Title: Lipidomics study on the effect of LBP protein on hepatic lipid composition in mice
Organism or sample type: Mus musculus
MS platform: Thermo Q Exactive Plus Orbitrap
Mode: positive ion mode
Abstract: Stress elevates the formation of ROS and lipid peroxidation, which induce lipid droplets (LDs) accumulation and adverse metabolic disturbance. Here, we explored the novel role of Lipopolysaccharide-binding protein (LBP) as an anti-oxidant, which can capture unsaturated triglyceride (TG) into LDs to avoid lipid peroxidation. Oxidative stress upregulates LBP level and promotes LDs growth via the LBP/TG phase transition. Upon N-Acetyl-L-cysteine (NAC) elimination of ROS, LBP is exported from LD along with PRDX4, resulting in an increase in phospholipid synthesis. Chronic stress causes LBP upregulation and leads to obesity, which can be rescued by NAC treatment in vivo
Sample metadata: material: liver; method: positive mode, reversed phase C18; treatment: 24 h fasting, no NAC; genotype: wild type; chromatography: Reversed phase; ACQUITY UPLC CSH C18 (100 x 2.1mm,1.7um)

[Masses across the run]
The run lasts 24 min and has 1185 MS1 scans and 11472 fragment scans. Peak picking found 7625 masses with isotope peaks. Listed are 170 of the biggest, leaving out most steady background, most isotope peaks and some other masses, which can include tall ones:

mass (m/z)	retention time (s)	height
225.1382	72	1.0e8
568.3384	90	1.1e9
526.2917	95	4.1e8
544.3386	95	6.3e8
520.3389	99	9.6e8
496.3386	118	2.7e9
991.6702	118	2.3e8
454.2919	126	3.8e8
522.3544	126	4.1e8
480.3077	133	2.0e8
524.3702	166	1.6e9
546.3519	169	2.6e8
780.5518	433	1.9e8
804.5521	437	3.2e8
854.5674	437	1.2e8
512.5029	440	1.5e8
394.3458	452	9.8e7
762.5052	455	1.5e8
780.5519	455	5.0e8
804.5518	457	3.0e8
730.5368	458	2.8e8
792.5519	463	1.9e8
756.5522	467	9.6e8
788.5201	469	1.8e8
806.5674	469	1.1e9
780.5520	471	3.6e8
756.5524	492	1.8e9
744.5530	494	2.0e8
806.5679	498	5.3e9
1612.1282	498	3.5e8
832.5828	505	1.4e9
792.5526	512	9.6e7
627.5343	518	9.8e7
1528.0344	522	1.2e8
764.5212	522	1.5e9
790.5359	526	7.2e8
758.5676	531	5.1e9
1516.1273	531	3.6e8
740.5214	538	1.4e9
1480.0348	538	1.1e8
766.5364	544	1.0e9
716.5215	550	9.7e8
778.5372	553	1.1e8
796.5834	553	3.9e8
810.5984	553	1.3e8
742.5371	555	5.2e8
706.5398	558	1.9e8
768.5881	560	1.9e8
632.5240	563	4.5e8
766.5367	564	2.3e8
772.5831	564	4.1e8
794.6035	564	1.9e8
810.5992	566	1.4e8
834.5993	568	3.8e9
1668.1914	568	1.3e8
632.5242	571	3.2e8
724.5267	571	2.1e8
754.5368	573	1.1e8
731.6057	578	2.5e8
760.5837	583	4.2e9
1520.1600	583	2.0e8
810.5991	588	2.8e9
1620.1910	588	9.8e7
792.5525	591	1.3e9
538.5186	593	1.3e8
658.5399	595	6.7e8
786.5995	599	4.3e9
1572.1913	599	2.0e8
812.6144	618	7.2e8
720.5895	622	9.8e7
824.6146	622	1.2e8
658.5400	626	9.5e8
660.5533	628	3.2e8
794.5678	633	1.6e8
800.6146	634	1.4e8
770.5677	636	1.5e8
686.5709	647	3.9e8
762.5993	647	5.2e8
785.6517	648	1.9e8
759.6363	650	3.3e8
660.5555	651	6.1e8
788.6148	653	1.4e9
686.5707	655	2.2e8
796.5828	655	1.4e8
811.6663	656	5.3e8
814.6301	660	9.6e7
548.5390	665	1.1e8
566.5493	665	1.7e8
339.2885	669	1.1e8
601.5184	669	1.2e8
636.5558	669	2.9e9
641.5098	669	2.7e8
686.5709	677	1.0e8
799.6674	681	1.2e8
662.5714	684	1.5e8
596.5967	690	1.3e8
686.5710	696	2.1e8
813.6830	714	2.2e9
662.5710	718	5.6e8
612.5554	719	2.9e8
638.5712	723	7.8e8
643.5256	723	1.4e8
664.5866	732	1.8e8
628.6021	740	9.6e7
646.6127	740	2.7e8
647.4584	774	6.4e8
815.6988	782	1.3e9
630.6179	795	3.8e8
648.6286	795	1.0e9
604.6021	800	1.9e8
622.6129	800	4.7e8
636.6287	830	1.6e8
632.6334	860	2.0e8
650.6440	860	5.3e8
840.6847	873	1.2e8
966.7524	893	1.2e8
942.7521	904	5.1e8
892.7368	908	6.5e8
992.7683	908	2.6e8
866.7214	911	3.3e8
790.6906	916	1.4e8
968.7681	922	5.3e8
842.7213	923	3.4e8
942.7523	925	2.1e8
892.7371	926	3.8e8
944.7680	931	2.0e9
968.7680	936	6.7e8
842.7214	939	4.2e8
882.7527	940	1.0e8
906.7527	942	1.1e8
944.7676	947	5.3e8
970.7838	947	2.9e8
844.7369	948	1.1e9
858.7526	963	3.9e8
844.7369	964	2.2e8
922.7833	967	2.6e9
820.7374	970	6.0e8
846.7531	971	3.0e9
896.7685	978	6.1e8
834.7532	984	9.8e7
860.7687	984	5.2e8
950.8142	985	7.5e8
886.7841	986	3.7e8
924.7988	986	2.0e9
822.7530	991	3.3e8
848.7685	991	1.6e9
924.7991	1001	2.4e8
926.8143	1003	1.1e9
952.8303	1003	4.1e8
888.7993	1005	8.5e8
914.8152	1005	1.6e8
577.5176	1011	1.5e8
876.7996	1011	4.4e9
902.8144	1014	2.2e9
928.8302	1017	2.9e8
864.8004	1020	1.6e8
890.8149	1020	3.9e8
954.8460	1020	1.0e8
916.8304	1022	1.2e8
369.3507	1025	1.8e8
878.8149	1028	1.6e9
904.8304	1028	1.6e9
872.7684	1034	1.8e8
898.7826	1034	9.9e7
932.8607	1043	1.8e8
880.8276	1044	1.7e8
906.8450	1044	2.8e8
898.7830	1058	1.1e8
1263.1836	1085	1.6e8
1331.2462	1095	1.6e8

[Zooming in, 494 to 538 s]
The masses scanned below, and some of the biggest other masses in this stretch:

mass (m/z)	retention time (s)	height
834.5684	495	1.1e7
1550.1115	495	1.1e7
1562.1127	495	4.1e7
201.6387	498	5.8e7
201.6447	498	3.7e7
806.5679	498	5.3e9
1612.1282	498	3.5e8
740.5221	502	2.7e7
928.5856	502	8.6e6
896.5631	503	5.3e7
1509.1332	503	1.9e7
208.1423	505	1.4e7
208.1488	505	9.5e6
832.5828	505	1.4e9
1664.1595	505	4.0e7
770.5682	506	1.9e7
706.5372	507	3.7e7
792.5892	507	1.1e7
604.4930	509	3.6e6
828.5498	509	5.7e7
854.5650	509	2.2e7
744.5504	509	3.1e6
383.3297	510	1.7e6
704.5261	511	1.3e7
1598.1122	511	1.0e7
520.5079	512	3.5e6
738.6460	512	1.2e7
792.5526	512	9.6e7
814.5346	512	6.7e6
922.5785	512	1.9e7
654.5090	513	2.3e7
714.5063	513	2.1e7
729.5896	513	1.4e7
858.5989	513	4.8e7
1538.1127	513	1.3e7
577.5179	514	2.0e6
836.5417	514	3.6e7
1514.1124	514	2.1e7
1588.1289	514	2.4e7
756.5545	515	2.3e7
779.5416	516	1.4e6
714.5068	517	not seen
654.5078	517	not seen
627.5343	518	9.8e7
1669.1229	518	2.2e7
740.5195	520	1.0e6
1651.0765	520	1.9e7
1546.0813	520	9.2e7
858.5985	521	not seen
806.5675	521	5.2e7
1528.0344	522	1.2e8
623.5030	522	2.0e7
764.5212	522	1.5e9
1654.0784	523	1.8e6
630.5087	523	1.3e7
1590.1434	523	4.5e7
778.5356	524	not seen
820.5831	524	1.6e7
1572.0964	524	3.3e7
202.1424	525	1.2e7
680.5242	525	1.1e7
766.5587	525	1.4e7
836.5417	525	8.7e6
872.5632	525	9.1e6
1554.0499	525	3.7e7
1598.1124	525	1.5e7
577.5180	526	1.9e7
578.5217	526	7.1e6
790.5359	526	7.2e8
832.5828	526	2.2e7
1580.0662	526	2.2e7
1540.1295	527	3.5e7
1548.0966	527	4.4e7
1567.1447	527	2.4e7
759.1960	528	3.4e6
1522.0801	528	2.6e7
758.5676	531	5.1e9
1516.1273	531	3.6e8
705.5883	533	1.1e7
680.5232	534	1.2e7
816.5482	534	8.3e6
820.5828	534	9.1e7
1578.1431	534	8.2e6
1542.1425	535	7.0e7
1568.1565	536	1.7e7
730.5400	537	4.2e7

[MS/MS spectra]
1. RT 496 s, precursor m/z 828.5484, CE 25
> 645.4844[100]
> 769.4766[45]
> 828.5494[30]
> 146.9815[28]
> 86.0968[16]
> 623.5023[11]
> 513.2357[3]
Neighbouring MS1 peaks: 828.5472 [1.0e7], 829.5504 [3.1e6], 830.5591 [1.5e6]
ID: C46H80NNaO8P+; most likely C46H80NO8P as [M+Na]+. No structure assigned. Class: Glycerophospholipids.
Peak assignments:
m/z 86.0968 C5H12N+
m/z 146.9815 C2H5NaO4P+
m/z 769.4766 C43H71NaO8P+ loss of C3H9N
m/z 828.5494 C46H80NNaO8P+ (precursor)

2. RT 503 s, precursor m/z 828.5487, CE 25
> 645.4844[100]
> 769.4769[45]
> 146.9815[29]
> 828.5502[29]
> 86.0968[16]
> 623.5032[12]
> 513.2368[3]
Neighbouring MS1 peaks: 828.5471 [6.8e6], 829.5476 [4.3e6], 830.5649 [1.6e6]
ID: C46H80NNaO8P+; most likely C46H80NO8P as [M+Na]+. No structure assigned. Class: Glycerophospholipids.
Peak assignments:
m/z 86.0968 C5H12N+
m/z 146.9815 C2H5NaO4P+
m/z 769.4769 C43H71NaO8P+ loss of C3H9N
m/z 828.5502 C46H80NNaO8P+ (precursor)

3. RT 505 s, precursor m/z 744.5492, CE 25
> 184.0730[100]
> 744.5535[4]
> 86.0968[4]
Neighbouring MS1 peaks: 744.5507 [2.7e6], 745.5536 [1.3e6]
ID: C41H79NO8P+; most likely C41H78NO8P as [M+H]+. No structure assigned. Class: Glycerophospholipids.
Peak assignments:
m/z 184.0730 C5H15NO4P+
m/z 744.5535 C41H79NO8P+ (precursor)

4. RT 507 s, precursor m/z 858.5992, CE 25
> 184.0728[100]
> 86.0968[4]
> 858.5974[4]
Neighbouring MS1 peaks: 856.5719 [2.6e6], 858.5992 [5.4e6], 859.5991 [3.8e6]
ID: C50H85NO8P+; most likely C50H84NO8P as [M+H]+. No structure assigned. Class: Glycerophospholipids.
Peak assignments:
m/z 86.0968 C5H12N+
m/z 184.0728 C5H15NO4P+
m/z 858.5974 C50H85NO8P+ (precursor)

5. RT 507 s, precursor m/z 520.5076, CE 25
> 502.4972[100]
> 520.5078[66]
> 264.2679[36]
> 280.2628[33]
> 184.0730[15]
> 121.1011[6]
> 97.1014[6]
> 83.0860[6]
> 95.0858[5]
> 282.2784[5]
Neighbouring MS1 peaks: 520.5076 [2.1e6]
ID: Composition C34H66NO2+; not identified further. Class: Sphingolipids.
Peak assignments:
m/z 83.0860 C6H11+
m/z 95.0858 C7H11+
m/z 97.1014 C7H13+
m/z 121.1011 C9H13+
m/z 264.2679 C18H34N+
m/z 280.2628 C18H34NO+
m/z 282.2784 C18H36NO+
m/z 502.4972 C34H64NO+ loss of H2O
m/z 520.5078 C34H66NO2+ (precursor)

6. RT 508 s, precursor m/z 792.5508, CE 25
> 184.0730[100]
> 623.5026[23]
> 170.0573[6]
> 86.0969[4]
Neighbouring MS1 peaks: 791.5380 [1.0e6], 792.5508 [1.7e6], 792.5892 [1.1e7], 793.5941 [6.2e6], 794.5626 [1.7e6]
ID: Composition C43H80NNaO8P+; not identified further. Class: Glycerophospholipids. Another ion of the same compound would help confirm this.
Peak assignments:
m/z 86.0969 C5H12N+

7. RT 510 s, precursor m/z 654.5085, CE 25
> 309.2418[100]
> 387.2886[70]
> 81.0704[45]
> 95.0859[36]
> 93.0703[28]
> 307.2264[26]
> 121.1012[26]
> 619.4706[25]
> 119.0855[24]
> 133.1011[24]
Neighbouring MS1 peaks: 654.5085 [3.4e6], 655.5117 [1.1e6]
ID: Lipid: DG 38:8 (C41H64O5, [M+NH4]+). Sum composition; the individual chains are not resolved.
Peak assignments:
m/z 81.0704 C6H9+
m/z 93.0703 C7H9+
m/z 95.0859 C7H11+
m/z 119.0855 C9H11+
m/z 121.1012 C9H13+
m/z 133.1011 C10H13+
m/z 307.2264 C19H31O3+
m/z 309.2418 C19H33O3+
m/z 387.2886 C25H39O3+
m/z 619.4706 C41H63O4+ loss of H2O + NH3

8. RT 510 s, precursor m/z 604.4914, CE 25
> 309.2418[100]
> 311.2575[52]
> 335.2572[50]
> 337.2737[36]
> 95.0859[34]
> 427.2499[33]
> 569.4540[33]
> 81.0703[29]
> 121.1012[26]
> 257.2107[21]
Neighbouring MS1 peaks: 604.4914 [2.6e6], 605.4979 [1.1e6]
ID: Level 3: DG 34:5 | C37H62O5 | [M+NH4]+. Sum composition; the individual chains are not resolved.
Peak assignments:
m/z 81.0703 C6H9+
m/z 95.0859 C7H11+
m/z 121.1012 C9H13+
m/z 257.2107 C15H29O3+
m/z 309.2418 C19H33O3+
m/z 311.2575 C19H35O3+
m/z 335.2572 C21H35O3+
m/z 337.2737 C21H37O3+

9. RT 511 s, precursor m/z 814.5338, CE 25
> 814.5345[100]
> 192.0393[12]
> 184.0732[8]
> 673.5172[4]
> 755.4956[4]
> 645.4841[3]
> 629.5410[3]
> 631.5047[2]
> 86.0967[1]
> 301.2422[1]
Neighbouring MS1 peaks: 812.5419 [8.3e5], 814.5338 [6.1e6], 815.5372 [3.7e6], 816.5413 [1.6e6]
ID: Composition C45H78NNaO8P+; not identified further. Class: Glycerophospholipids.
Peak assignments:
m/z 86.0967 C5H12N+
m/z 192.0393 C4H12NNaO4P+
m/z 673.5172 C43H70NaO4+ loss of C2H8NO4P
m/z 814.5345 C45H78NNaO8P+ (precursor)

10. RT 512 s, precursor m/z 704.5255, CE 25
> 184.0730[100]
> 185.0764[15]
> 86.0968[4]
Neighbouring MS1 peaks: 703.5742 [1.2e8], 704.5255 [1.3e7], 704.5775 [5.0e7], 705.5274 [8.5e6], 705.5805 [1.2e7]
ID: C38H75NO8P+; most likely C38H74NO8P as [M+H]+. No structure assigned. Class: Glycerophospholipids.
Peak assignments:
m/z 184.0730 C5H15NO4P+

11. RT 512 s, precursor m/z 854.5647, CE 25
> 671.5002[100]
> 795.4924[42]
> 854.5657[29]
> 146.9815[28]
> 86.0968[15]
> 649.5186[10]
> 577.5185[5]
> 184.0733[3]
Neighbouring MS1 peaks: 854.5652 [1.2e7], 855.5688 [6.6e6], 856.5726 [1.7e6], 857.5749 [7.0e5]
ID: C48H82NNaO8P+; most likely C48H82NO8P as [M+Na]+. No structure assigned. Class: Glycerophospholipids.
Peak assignments:
m/z 86.0968 C5H12N+
m/z 146.9815 C2H5NaO4P+
m/z 795.4924 C45H73NaO8P+ loss of C3H9N
m/z 854.5657 C48H82NNaO8P+ (precursor)

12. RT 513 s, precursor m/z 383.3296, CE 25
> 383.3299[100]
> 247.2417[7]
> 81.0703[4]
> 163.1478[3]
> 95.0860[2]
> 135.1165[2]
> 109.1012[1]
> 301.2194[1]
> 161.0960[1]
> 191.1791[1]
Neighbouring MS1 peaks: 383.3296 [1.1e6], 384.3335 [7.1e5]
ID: Level 3: C27H42O | [M+H]+ | Cholest-4,6-Dien-3-One or isomer | CC(C)CCCC(C)C1CCC2C3C=CC4=CC(=O)CCC4(C)C3CCC12C The isomer CC(C)CCCC(C)C1CCC2C3=CC=C4CC(=O)CCC4(C)C3CCC21C fits about as well. Class: Lipids and lipid-like molecules / Steroids and steroid derivatives.
Peak assignments:
m/z 81.0703 C6H9+
m/z 95.0860 C7H11+
m/z 109.1012 C8H13+
m/z 135.1165 C10H15+
m/z 161.0960 C11H13O+
m/z 163.1478 C12H19+
m/z 191.1791 C14H23+ loss of C13H20O
m/z 247.2417 C18H31+ loss of C9H12O
m/z 383.3299 C27H43O+ (precursor)

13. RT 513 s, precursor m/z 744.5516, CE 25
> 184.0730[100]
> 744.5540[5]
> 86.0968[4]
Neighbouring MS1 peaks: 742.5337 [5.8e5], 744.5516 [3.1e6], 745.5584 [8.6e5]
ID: C41H79NO8P+; most likely C41H78NO8P as [M+H]+. No structure assigned. Class: Glycerophospholipids.
Peak assignments:
m/z 184.0730 C5H15NO4P+
m/z 744.5540 C41H79NO8P+ (precursor)

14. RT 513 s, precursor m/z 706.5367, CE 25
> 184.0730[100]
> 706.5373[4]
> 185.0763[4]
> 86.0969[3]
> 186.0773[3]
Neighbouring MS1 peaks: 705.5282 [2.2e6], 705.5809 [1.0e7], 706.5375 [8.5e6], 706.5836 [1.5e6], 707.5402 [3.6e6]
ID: Level 3: PC 30:0 | C38H76NO8P | [M+H]+.
Peak assignments:
m/z 184.0730 C5H15NO4P+
m/z 706.5373 C38H77NO8P+ (precursor)

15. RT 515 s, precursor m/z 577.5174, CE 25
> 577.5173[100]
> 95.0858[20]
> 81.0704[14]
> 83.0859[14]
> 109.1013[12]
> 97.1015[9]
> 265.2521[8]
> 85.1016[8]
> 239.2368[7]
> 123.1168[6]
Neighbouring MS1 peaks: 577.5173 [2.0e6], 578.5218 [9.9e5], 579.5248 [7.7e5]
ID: Composition C37H69O4+; not identified further. Class: Glycerolipids.
Peak assignments:
m/z 81.0704 C6H9+
m/z 83.0859 C6H11+
m/z 85.1016 C6H13+
m/z 95.0858 C7H11+
m/z 97.1015 C7H13+
m/z 109.1013 C8H13+
m/z 123.1168 C9H15+
m/z 239.2368 C16H31O+
m/z 265.2521 C18H33O+
m/z 577.5173 C37H69O4+ (precursor)

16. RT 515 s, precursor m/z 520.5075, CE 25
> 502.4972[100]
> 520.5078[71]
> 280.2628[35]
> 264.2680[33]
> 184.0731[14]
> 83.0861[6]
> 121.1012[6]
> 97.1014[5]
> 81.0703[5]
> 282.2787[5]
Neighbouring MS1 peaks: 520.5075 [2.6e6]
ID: Fragments are those of a ceramide. Mass fits Cer 18:1;O2/16:0, C34H67NO3, as [M+H-H2O]+. Double-bond positions are not determined.
Peak assignments:
m/z 81.0703 C6H9+
m/z 83.0861 C6H11+
m/z 97.1014 C7H13+
m/z 121.1012 C9H13+
m/z 264.2680 C18H34N+
m/z 280.2628 C18H34NO+
m/z 282.2787 C18H36NO+
m/z 502.4972 C34H64NO+ loss of H2O
m/z 520.5078 C34H66NO2+ (precursor)

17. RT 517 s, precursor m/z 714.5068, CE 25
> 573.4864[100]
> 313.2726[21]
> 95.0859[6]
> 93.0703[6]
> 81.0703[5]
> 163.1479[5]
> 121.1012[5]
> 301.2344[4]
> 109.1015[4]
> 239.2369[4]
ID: Lipid: PE 34:3 (C39H72NO8P, [M+H]+).
Peak assignments:
m/z 81.0703 C6H9+
m/z 93.0703 C7H9+
m/z 95.0859 C7H11+
m/z 109.1015 C8H13+
m/z 121.1012 C9H13+
m/z 163.1479 C12H19+
m/z 573.4864 C37H65O4+ loss of C2H8NO4P

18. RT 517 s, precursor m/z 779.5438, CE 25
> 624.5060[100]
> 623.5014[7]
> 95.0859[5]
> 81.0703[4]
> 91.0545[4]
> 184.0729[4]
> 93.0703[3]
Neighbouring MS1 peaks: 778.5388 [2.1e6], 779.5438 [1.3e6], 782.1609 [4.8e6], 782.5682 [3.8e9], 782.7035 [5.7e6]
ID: Best ion formula, uncertain: C44H77NO8P+. Class: Glycerophospholipids. What was isolated is the M+1 isotope of that ion.

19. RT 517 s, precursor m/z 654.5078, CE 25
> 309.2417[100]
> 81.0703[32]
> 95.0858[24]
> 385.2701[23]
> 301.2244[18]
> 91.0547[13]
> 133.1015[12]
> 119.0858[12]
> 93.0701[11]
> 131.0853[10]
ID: C41H68NO5+; most likely C41H64O5 as [M+NH4]+. No structure assigned. Class: Glycerolipids.
Peak assignments:
m/z 81.0703 C6H9+
m/z 91.0547 C7H7+
m/z 93.0701 C7H9+
m/z 95.0858 C7H11+
m/z 119.0858 C9H11+
m/z 131.0853 C10H11+
m/z 133.1015 C10H13+
m/z 309.2417 C19H33O3+

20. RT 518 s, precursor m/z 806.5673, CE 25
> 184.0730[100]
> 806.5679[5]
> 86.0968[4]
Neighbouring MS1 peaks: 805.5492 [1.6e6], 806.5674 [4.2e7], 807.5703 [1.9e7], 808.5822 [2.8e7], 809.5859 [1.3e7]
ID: Lipid PC 38:6 (C46H80NO8P, [M+H]+); chains and positions are not fixed.
Peak assignments:
m/z 86.0968 C5H12N+
m/z 184.0730 C5H15NO4P+
m/z 806.5679 C46H81NO8P+ (precursor)

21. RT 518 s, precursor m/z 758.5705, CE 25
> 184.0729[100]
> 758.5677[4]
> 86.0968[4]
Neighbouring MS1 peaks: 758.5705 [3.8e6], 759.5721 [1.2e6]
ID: Lipid PC 34:2 (C42H80NO8P, [M+H]+); chains and positions are not fixed.
Peak assignments:
m/z 184.0729 C5H15NO4P+
m/z 758.5677 C42H81NO8P+ (precursor)

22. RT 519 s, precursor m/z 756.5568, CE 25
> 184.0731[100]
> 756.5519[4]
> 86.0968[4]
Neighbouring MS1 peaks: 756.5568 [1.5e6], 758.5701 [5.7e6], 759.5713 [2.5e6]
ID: C42H79NO8P+; most likely C42H78NO8P as [M+H]+. No structure assigned. Class: Glycerophospholipids.
Peak assignments:
m/z 184.0731 C5H15NO4P+
m/z 756.5519 C42H79NO8P+ (precursor)

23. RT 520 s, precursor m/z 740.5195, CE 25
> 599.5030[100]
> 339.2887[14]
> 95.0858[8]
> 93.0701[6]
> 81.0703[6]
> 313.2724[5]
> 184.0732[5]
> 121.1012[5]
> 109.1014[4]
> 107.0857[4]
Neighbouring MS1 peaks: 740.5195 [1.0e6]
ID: PE 36:4, C41H74NO8P, [M+H]+; phosphatidylethanolamine by its class-specific fragments. Sum composition; the individual chains are not resolved.
Peak assignments:
m/z 81.0703 C6H9+
m/z 93.0701 C7H9+
m/z 95.0858 C7H11+
m/z 107.0857 C8H11+
m/z 109.1014 C8H13+
m/z 121.1012 C9H13+
m/z 339.2887 C21H39O3+
m/z 599.5030 C39H67O4+ loss of C2H8NO4P

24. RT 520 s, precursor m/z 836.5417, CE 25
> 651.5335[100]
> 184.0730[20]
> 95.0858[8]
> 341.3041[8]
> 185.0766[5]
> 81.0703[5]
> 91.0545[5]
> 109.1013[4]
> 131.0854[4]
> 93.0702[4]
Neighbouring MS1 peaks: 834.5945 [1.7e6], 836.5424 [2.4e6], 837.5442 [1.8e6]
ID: Level 3: PS 40:6 | C46H78NO10P | [M+H]+.
Peak assignments:
m/z 81.0703 C6H9+
m/z 91.0545 C7H7+
m/z 93.0702 C7H9+
m/z 95.0858 C7H11+
m/z 109.1013 C8H13+
m/z 131.0854 C10H11+
m/z 341.3041 C21H41O3+

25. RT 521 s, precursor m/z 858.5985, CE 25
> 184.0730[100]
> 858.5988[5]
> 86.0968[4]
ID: C50H85NO8P+; most likely C50H84NO8P as [M+H]+. No structure assigned. Class: Glycerophospholipids.
Peak assignments:
m/z 86.0968 C5H12N+
m/z 184.0730 C5H15NO4P+
m/z 858.5988 C50H85NO8P+ (precursor)

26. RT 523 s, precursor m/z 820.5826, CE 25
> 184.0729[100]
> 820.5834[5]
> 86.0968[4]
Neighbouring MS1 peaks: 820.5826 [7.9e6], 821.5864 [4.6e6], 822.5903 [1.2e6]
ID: C47H83NO8P+; most likely C47H82NO8P as [M+H]+. No structure assigned. Class: Glycerophospholipids.
Peak assignments:
m/z 86.0968 C5H12N+
m/z 184.0729 C5H15NO4P+
m/z 820.5834 C47H83NO8P+ (precursor)

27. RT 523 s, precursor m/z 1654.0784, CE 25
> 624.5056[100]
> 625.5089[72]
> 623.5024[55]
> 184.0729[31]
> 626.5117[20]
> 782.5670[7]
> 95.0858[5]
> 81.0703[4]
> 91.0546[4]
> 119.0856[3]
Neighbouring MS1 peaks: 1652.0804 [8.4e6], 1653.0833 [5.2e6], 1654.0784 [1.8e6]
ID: Best ion formula, uncertain: C94H156N2NaO16P2+. Another ion of the same compound would help confirm this. Much of the strong signal is not assigned to this ion.

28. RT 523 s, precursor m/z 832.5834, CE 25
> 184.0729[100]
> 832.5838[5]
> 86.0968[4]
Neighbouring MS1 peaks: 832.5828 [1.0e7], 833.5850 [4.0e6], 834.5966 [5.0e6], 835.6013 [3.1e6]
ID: C48H83NO8P+; most likely C48H82NO8P as [M+H]+. No structure assigned. Class: Glycerophospholipids.
Peak assignments:
m/z 86.0968 C5H12N+
m/z 184.0729 C5H15NO4P+
m/z 832.5838 C48H83NO8P+ (precursor)

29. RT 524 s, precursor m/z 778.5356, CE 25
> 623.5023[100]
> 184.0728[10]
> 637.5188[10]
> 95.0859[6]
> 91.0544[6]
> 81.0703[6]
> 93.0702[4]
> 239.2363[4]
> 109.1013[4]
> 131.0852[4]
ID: Composition C44H77NO8P+; not identified further. Class: Glycerophospholipids.
Peak assignments:
m/z 81.0703 C6H9+
m/z 91.0544 C7H7+
m/z 95.0859 C7H11+
m/z 184.0728 C5H15NO4P+

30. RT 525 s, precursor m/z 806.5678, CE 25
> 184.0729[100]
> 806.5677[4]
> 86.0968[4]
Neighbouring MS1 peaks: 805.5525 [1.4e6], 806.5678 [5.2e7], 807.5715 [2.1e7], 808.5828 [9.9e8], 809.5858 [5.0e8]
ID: Lipid PC 38:6 (C46H80NO8P, [M+H]+); chains and positions are not fixed.
Peak assignments:
m/z 86.0968 C5H12N+
m/z 184.0729 C5H15NO4P+
m/z 806.5677 C46H81NO8P+ (precursor)

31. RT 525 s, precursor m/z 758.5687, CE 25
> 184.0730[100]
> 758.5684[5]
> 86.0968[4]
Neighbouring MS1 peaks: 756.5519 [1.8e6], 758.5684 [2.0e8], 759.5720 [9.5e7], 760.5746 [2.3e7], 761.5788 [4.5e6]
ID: Lipid PC 34:2 (C42H80NO8P, [M+H]+); chains and positions are not fixed.
Peak assignments:
m/z 184.0730 C5H15NO4P+
m/z 758.5684 C42H81NO8P+ (precursor)

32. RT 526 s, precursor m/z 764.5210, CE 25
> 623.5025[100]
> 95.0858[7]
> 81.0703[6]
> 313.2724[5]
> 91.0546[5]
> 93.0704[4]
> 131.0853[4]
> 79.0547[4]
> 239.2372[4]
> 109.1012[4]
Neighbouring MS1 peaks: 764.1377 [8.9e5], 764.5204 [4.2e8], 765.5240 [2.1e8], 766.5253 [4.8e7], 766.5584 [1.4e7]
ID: PE 38:6, C43H74NO8P, [M+H]+; phosphatidylethanolamine by its class-specific fragments.
Peak assignments:
m/z 79.0547 C6H7+
m/z 81.0703 C6H9+
m/z 91.0546 C7H7+
m/z 93.0704 C7H9+
m/z 95.0858 C7H11+
m/z 131.0853 C10H11+

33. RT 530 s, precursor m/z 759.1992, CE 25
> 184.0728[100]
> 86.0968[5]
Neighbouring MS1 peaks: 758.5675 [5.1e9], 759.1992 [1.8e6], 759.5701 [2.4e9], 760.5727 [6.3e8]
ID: Formula candidates: C36H36N2NaO15+ 0.22. The spectrum may be mixed.

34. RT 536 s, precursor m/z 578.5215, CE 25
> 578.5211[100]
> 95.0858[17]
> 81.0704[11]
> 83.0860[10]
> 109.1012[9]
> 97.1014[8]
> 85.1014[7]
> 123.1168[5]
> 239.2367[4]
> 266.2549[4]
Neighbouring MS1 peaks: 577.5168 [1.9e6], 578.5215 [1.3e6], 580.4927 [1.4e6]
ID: Best ion formula, uncertain: C37H69O4+.

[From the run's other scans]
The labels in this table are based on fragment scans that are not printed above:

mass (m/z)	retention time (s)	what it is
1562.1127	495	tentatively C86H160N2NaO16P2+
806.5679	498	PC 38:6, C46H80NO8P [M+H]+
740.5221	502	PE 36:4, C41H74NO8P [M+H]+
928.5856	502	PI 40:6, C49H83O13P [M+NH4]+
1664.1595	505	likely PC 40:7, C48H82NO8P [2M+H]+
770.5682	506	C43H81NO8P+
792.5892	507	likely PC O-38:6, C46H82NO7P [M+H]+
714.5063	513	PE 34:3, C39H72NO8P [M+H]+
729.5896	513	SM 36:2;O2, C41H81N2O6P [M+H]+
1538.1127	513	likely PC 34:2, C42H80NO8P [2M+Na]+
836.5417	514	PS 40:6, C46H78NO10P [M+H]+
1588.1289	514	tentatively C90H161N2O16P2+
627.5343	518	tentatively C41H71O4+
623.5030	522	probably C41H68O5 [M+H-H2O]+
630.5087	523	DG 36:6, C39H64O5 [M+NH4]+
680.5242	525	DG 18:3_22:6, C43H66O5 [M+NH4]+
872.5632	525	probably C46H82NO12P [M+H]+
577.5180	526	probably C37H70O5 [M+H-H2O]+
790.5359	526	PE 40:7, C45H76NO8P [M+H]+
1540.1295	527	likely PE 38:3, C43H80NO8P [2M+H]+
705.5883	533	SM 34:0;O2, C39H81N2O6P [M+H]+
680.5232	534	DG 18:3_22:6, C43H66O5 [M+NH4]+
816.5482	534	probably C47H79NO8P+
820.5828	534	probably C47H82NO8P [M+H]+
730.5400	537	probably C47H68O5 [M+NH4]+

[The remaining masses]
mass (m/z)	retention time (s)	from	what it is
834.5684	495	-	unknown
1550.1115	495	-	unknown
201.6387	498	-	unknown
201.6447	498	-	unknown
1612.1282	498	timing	probably [2M+H]+ of the molecule that gives 806.5679 (PC 38:6)
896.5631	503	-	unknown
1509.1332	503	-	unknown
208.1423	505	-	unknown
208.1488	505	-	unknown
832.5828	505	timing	probably [M+H]+ of the molecule that gives 1664.1595 (likely PC 40:7)
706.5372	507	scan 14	PC 30:0, C38H76NO8P [M+H]+
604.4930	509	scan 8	DG 34:5, C37H62O5 [M+NH4]+
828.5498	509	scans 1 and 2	probably C46H80NO8P [M+Na]+
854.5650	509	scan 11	probably C48H82NO8P [M+Na]+
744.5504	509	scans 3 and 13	probably C41H78NO8P [M+H]+
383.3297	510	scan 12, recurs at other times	tentatively Cholest-4,6-Dien-3-One or an isomer, C27H42O [M+H]+ (perhaps background, or a peak's tail)
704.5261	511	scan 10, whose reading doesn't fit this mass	unknown
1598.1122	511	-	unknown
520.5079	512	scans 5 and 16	Cer 18:1;O2/16:0, C34H67NO3 [M+H-H2O]+
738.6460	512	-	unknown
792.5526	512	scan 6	probably C43H80NNaO8P+
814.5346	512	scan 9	C45H78NNaO8P+
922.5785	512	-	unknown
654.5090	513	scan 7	DG 38:8, C41H64O5 [M+NH4]+
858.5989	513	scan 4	probably C50H84NO8P [M+H]+
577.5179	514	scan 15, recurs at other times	C37H69O4+ (perhaps background, or a peak's tail)
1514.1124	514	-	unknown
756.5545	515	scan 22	probably C42H78NO8P [M+H]+
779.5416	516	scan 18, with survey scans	probably an isotope peak of 778.5374
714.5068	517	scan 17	PE 34:3, C39H72NO8P [M+H]+ (not in the survey scan, so doubtful)
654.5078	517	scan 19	probably C41H64O5 [M+NH4]+ (not in the survey scan, so doubtful)
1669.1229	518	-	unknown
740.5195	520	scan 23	PE 36:4, C41H74NO8P [M+H]+
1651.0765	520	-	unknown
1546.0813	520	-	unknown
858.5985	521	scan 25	probably C50H84NO8P [M+H]+ (not in the survey scan, so doubtful)
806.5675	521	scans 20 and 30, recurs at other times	PC 38:6, C46H80NO8P [M+H]+ (perhaps background, or a peak's tail)
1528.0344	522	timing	probably [2M+H]+ of the molecule that gives 764.5212 (PE 38:6)
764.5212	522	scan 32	PE 38:6, C43H74NO8P [M+H]+
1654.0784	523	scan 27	tentatively C94H156N2NaO16P2+ (the spectrum may be mixed)
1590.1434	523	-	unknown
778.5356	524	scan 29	C44H77NO8P+ (not in the survey scan, so doubtful)
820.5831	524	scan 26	probably C47H82NO8P [M+H]+
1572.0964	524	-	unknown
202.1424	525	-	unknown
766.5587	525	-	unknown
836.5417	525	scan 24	PS 40:6, C46H78NO10P [M+H]+
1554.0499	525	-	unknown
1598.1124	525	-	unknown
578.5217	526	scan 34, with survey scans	probably an isotope peak of 577.5180
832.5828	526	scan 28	probably C48H82NO8P [M+H]+
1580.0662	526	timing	probably [2M+H]+ of the molecule that gives 790.5359 (PE 40:7)
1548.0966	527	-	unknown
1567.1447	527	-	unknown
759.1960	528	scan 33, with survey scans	probably an isotope peak of 758.1874
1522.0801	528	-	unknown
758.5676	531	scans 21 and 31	PC 34:2, C42H80NO8P [M+H]+
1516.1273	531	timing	probably [2M+H]+ of the molecule that gives 758.5676 (PC 34:2)
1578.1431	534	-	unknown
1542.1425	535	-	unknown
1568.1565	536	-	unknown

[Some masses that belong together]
- At 498 s, 2 masses probably come from one molecule, PC 38:6 (C46H80NO8P): 806.5679 [M+H]+ and 1612.1282 [2M+H]+.
- At 505 s, 2 masses probably come from one molecule, likely PC 40:7 (C48H82NO8P): 1664.1595 [2M+H]+ and 832.5828 [M+H]+.
- At 522 s, 2 masses probably come from one molecule, PE 38:6 (C43H74NO8P): 764.5212 [M+H]+ and 1528.0344 [2M+H]+.
- At 526 s, 2 masses probably come from one molecule, PE 40:7 (C45H76NO8P): 790.5359 [M+H]+ and 1580.0662 [2M+H]+.
- At 531 s, 2 masses probably come from one molecule, PC 34:2 (C42H80NO8P): 758.5676 [M+H]+ and 1516.1273 [2M+H]+.